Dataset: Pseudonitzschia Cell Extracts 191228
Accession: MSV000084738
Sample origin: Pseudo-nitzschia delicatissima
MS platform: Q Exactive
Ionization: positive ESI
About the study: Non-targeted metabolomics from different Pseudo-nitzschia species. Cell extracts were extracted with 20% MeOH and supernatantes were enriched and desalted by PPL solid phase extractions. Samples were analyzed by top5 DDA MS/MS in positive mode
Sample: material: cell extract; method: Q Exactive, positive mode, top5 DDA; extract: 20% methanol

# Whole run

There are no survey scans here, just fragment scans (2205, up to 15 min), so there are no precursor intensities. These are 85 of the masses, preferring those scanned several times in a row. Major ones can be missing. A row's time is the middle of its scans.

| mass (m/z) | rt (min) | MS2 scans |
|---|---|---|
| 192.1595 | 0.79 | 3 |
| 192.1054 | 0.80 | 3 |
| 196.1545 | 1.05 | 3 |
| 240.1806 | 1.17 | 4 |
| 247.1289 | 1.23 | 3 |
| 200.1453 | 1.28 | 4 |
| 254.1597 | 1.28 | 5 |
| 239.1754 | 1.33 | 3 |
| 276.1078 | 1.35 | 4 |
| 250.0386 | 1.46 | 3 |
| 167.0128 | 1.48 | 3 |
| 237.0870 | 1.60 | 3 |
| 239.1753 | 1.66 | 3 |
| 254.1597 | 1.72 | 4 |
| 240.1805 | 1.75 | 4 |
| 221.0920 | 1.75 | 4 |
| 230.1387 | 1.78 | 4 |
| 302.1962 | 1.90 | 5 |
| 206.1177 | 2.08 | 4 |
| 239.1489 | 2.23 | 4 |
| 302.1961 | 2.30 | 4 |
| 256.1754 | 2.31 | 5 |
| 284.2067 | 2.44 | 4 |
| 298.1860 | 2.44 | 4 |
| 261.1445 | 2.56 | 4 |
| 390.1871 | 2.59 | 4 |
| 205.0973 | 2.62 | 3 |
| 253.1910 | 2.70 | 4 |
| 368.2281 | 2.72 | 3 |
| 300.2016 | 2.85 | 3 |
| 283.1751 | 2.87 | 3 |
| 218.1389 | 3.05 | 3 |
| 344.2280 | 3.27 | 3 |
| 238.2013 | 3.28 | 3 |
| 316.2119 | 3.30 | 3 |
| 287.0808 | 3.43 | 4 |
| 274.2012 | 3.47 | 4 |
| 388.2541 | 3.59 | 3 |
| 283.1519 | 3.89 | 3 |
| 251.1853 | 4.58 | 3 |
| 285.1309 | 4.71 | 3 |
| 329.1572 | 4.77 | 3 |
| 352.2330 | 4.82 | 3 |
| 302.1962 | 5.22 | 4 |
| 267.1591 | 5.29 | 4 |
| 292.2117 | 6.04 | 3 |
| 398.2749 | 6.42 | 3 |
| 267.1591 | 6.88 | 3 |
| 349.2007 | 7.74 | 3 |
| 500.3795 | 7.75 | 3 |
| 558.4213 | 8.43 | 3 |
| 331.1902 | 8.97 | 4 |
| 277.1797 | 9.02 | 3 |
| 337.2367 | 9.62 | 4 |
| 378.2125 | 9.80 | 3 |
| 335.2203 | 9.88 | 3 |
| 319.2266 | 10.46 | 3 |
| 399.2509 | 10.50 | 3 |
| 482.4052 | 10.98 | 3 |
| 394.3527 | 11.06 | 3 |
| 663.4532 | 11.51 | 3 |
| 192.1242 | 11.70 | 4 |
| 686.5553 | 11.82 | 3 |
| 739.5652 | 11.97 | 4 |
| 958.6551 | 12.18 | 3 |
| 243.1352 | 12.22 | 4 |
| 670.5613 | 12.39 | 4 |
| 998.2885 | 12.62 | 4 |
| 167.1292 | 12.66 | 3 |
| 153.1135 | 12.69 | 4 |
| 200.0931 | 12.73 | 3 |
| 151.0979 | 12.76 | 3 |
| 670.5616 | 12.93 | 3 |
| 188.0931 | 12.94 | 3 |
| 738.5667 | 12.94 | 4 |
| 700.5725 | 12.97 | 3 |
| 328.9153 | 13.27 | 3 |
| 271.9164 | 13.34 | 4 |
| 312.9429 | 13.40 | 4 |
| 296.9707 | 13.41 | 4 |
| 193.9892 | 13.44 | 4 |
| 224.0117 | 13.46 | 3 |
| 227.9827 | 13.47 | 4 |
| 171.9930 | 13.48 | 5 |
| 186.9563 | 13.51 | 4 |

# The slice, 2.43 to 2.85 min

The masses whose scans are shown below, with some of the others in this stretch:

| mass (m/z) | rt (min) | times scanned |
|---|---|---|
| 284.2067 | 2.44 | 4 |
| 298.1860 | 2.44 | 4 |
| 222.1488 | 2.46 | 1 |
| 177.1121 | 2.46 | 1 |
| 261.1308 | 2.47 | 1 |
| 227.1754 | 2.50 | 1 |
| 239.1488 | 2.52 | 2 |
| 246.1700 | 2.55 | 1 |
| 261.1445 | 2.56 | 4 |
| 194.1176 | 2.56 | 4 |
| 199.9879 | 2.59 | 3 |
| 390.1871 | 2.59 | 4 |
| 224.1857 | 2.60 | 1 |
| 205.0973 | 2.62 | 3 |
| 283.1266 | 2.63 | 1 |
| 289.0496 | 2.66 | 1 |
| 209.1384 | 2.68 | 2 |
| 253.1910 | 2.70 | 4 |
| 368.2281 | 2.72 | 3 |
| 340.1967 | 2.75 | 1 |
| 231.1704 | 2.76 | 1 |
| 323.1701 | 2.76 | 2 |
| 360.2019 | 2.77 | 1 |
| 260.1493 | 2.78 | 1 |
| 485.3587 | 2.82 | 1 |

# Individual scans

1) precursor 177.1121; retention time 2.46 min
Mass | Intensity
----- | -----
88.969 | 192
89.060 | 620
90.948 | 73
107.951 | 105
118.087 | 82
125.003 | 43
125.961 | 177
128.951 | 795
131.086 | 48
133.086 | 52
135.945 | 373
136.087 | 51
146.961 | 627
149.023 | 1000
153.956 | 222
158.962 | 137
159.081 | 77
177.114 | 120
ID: The ion is C8H17O4+. Much of the strong signal is not assigned to this ion.

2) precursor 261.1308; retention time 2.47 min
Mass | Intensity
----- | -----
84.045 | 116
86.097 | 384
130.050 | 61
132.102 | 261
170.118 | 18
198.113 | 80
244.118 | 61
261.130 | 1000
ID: By mass alone: 132.102 C6H14NO2+, 86.097 C5H12N+, 84.045 C4H6NO+. Often a marker: 86.097 (leucine or isoleucine immonium), 84.045 (glutamate or glutamine fragment); isomers are possible. Formula: undetermined. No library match.

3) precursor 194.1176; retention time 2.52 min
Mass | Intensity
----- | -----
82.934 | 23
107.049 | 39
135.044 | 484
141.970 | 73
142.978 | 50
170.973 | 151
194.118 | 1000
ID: The ion is C11H16NO2+. This scan alone may not settle the call.
Peak assignments:
- 194.118: C11H16NO2+ (precursor)
- 135.044: C8H7O2+ loss of C3H9N
- 107.049: C7H7O+ loss of C4H9NO

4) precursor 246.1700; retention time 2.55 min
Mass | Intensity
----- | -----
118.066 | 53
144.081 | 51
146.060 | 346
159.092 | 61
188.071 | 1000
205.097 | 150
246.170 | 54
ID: Tentative composition C12H24NO4+. The call may need more than this one scan. Much of the strong signal is not assigned to this ion.

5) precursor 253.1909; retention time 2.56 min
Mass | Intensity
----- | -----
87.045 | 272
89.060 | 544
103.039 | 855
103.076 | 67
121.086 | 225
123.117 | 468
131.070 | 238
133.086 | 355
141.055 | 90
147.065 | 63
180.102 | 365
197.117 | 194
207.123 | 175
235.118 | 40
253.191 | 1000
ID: The ion is C14H25N2O2+. This scan alone may not settle the call.

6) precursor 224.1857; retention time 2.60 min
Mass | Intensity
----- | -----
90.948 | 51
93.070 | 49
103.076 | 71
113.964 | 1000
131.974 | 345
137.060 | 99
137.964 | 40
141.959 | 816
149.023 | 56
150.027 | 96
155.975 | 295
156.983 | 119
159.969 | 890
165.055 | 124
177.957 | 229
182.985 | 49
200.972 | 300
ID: The ion is C10H26NO4+. Much of the strong signal is not assigned to this ion.

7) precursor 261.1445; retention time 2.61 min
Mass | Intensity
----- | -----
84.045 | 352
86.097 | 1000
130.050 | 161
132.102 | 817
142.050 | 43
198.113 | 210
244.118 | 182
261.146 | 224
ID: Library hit: gamma-Glutamylleucine; C11H20N2O5; [M+H]+; CC(C)CC(NC(=O)CCC(N)C(=O)O)C(=O)O. No standard was run, so an isomer is possible.
Peak assignments:
- 261.146: C11H21N2O5+ (precursor)
- 244.118: C11H18NO5+ loss of NH3
- 198.113: C10H16NO3+ loss of CH5NO2
- 142.050: C6H8NO3+
- 132.102: C6H14NO2+
- 130.050: C5H8NO3+
- 86.097: C5H12N+
- 84.045: C4H6NO+

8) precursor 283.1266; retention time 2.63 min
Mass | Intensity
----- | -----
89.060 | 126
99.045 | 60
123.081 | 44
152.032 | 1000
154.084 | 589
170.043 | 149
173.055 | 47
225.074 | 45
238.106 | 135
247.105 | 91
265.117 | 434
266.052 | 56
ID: Appears at about the same time as scan 7, and together they fit one molecule, C11H20N2O5, as [M+H]+ there and [M+Na]+ here. From this scan alone: Neutral losses: H2O to 265.117, CH3NO to 238.106, C5H7NO3 to 154.084. By mass alone: 89.060 C4H9O2+. Tentative formulas, best first: C11H20N2NaO5+ 0.49. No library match.

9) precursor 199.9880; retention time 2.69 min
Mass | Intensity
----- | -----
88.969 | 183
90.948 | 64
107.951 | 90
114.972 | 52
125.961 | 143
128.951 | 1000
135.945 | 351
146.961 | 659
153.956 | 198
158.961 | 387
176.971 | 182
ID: Likely inorganic or metal-containing ion.

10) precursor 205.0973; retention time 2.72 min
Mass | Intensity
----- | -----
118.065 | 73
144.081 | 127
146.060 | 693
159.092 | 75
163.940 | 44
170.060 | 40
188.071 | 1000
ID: C11H12N2O2, seen as [M+H]+. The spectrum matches Tryptophan, NC(Cc1c[nH]c2ccccc12)C(=O)O (MSI level 2). The isomer O=C(O)CNCc1c[nH]c2ccccc12 fits about as well.
Peak assignments:
- 188.071: C11H10NO2+ loss of NH3
- 170.060: C11H8NO+ loss of H2O + NH3
- 159.092: C10H11N2+ loss of CH2O2
- 146.060: C9H8NO+ loss of C2H5NO
- 144.081: C10H10N+ loss of CH3NO2
- 118.065: C8H8N+ loss of C3H5NO2

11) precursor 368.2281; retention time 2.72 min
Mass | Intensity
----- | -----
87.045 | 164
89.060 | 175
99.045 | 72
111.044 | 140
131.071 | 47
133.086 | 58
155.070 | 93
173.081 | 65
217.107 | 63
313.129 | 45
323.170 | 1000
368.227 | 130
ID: Neutral losses: C2H7N to 323.170. Tentative formulas, best first: C16H34NO8+ 0.83. Assuming C16H34NO8+: peaks explained: 323.170 C14H27O8+, 173.081 C8H13O4+, 155.070 C8H11O3+, 133.086 C6H13O3+, 131.071 C6H11O3+, 111.044 C6H7O2+, 99.045 C5H7O2+, 89.060 C4H9O2+, 87.045 C4H7O2+. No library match.

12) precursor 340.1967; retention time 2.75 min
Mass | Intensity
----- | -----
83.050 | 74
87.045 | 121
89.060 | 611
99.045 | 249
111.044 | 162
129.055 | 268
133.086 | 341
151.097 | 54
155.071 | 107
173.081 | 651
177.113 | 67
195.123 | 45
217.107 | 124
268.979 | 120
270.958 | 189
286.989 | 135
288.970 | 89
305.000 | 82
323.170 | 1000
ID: Ion C14H30NO8+, likely [M+NH4]+ of C14H26O8; structure open.
Peak assignments:
- 323.170: C14H27O8+ loss of NH3
- 195.123: C8H19O5+
- 177.113: C8H17O4+
- 173.081: C8H13O4+
- 155.071: C8H11O3+
- 151.097: C6H15O4+
- 133.086: C6H13O3+
- 129.055: C6H9O3+
- 111.044: C6H7O2+
- 99.045: C5H7O2+
- 89.060: C4H9O2+
- 87.045: C4H7O2+
- 83.050: C5H7O+
Structure candidates for C14H26O8 [M+NH4]+, most likely first:
- OCCOCCOCCOCCOC1COC2C(O)COC12, p=44%
- not listed, p=56%

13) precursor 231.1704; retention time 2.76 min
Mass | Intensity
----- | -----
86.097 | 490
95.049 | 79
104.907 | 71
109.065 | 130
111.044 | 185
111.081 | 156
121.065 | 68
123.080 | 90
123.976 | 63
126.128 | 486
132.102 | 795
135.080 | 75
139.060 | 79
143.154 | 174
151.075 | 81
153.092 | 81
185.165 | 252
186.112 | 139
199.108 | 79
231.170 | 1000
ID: Ion C11H23N2O3+, likely [M+H]+ of C11H22N2O3; structure open. This scan alone may not settle the call.
Peak assignments:
- 231.170: C11H23N2O3+ (precursor)
- 185.165: C10H21N2O+ loss of CH2O2
- 153.092: C9H13O2+
- 143.154: C8H19N2+ loss of C3H4O3
- 135.080: C9H11O+
- 132.102: C6H14NO2+ loss of C5H9NO
- 126.128: C8H16N+
- 123.080: C8H11O+
- 121.065: C8H9O+
- 111.081: C7H11O+
- 111.044: C6H7O2+
- 109.065: C7H9O+
- 95.049: C6H7O+
- 86.097: C5H12N+
Structure candidates for C11H22N2O3 [M+H]+, most likely first:
- 2-(5-aminopentanoylamino)-4-methylpentanoic acid, CC(C)CC(NC(=O)CCCCN)C(=O)O, p=8%
- 2-(3-isobutylureido)-3-methylpentanoic acid, CCC(C)C(NC(=O)NCC(C)C)C(=O)O, p=3%
- Valylleucine, CC(C)CC(NC(=O)C(N)C(C)C)C(=O)O, p=3%
- not listed, p=86%

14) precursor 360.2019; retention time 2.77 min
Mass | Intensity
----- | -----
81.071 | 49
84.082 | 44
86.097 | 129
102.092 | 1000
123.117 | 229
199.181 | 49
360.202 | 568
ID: Ion C17H30NO7+, likely [M+H]+ of C17H29NO7; structure open.
Peak assignments:
- 360.202: C17H30NO7+ (precursor)
- 123.117: C9H15+
- 102.092: C5H12NO+
- 86.097: C5H12N+
- 84.082: C5H10N+
- 81.071: C6H9+
Structure candidates for C17H29NO7 [M+H]+, most likely first:
- CC1(C)CC(OC(=O)CC(CC(=O)O)C(=O)O)CC(C)(C)N1CCO (in silico), p=13%
- not listed, p=87%

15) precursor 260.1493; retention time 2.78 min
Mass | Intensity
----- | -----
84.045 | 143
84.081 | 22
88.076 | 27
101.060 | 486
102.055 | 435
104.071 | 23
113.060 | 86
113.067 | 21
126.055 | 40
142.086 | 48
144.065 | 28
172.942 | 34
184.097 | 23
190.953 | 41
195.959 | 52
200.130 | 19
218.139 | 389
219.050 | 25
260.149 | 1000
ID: The ion is C12H22NO5+.
Peak assignments:
- 260.149: C12H22NO5+ (precursor)
- 218.139: C10H20NO4+ loss of C2H2O
- 200.130: C10H18NO3+ loss of C2H4O2
- 184.097: C9H14NO3+ loss of C3H8O2
- 144.065: C6H10NO3+
- 142.086: C7H12NO2+
- 126.055: C6H8NO2+
- 113.060: C6H9O2+
- 104.071: C4H10NO2+
- 102.055: C4H8NO2+
- 101.060: C5H9O2+
- 88.076: C4H10NO+
- 84.081: C5H10N+
- 84.045: C4H6NO+

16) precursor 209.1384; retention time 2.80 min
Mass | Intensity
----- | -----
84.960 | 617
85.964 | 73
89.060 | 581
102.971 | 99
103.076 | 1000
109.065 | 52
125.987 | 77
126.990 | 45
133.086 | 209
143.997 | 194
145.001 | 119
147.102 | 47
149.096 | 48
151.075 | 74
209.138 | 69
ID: Likely COCCOCCOCCOCCO (C9H20O5, [M+H]+). Likely class: Organooxygen compounds.
Peak assignments:
- 209.138: C9H21O5+ (precursor)
- 147.102: C7H15O3+ (piece *CCOCCOCCOC)
- 133.086: C6H13O3+ loss of C3H8O2
- 109.065: C7H9O+
- 103.076: C5H11O2+ (piece *CCOCCOC)
- 89.060: C4H9O2+
Structure candidates for C9H20O5 [M+H]+, most likely first:
- COCCOCCOCCOCCO, p=72%
- not listed, p=28%

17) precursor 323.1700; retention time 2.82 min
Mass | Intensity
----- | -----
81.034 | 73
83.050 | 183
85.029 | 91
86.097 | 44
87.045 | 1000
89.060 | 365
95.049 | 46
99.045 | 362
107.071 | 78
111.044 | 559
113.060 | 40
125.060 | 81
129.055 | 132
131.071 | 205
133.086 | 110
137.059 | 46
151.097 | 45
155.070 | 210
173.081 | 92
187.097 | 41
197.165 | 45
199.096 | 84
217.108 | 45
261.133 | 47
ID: Comes out with scan 12, and together they fit one molecule, C14H26O8, as [M+NH4]+ there and [M+H]+ here. The ion is then C14H27O8+.
Peak assignments:
- 217.108: C10H17O5+
- 187.097: C9H15O4+
- 173.081: C8H13O4+
- 155.070: C8H11O3+
- 151.097: C6H15O4+
- 137.059: C8H9O2+
- 133.086: C6H13O3+
- 131.071: C6H11O3+
- 129.055: C6H9O3+
- 125.060: C7H9O2+
- 113.060: C6H9O2+
- 111.044: C6H7O2+
- 107.071: C4H11O3+
- 99.045: C5H7O2+
- 95.049: C6H7O+
- 89.060: C4H9O2+
- 87.045: C4H7O2+
- 85.029: C4H5O2+
- 83.050: C5H7O+
- 81.034: C5H5O+

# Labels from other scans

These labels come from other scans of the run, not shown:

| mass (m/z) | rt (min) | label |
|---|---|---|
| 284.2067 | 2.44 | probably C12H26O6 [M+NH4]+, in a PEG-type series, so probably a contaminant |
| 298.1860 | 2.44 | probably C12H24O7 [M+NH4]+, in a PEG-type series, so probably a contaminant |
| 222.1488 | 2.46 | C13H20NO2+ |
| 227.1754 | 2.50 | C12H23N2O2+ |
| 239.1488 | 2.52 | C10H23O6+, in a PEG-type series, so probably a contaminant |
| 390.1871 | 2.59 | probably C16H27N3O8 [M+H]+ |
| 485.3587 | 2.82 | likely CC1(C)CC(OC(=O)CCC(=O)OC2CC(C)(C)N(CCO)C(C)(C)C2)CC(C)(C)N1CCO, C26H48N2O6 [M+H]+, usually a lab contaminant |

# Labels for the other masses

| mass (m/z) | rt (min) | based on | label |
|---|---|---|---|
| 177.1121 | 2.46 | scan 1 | probably C8H17O4+ (the spectrum may be mixed) |
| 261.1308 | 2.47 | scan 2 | unlabelled |
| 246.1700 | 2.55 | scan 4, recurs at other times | tentatively C12H24NO4+ (the spectrum may be mixed) (perhaps background, or a peak's tail) |
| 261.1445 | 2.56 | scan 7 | putatively gamma-Glutamylleucine or an isomer, C11H20N2O5 [M+H]+ |
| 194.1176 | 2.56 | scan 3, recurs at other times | probably C11H16NO2+ (perhaps background, or a peak's tail) |
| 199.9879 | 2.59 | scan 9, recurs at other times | probably an inorganic or metal-containing ion (perhaps background, or a peak's tail) |
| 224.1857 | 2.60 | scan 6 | probably C10H26NO4+ (the spectrum may be mixed) |
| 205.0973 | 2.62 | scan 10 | putatively Tryptophan or an isomer, C11H12N2O2 [M+H]+ |
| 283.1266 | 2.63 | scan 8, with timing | probably [M+Na]+ of the molecule that gives 261.1445 (putatively gamma-Glutamylleucine or an isomer) |
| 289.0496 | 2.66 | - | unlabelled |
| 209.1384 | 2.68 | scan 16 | likely COCCOCCOCCOCCO, C9H20O5 [M+H]+, usually a lab contaminant |
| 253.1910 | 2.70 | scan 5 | probably C14H25N2O2+ |
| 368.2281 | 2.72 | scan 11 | unlabelled |
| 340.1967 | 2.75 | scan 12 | probably C14H26O8 [M+NH4]+, in a PEG-type series, so probably a contaminant |
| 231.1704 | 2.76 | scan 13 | probably C11H22N2O3 [M+H]+ |
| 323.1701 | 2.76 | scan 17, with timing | probably [M+H]+ of the molecule that gives 340.1967 (C14H26O8), in a PEG-type series, so probably a contaminant |
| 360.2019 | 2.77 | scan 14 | probably C17H29NO7 [M+H]+ |
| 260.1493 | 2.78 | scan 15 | C12H22NO5+ |

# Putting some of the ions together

- At 2.56 min, 2 masses probably come from one molecule, putatively gamma-Glutamylleucine or an isomer (C11H20N2O5): 261.1445 [M+H]+ and 283.1266 [M+Na]+.
- At 2.75 min, 2 masses probably come from one molecule, C14H26O8, in a PEG-type series, so probably a contaminant: 340.1967 [M+NH4]+ and 323.1701 [M+H]+.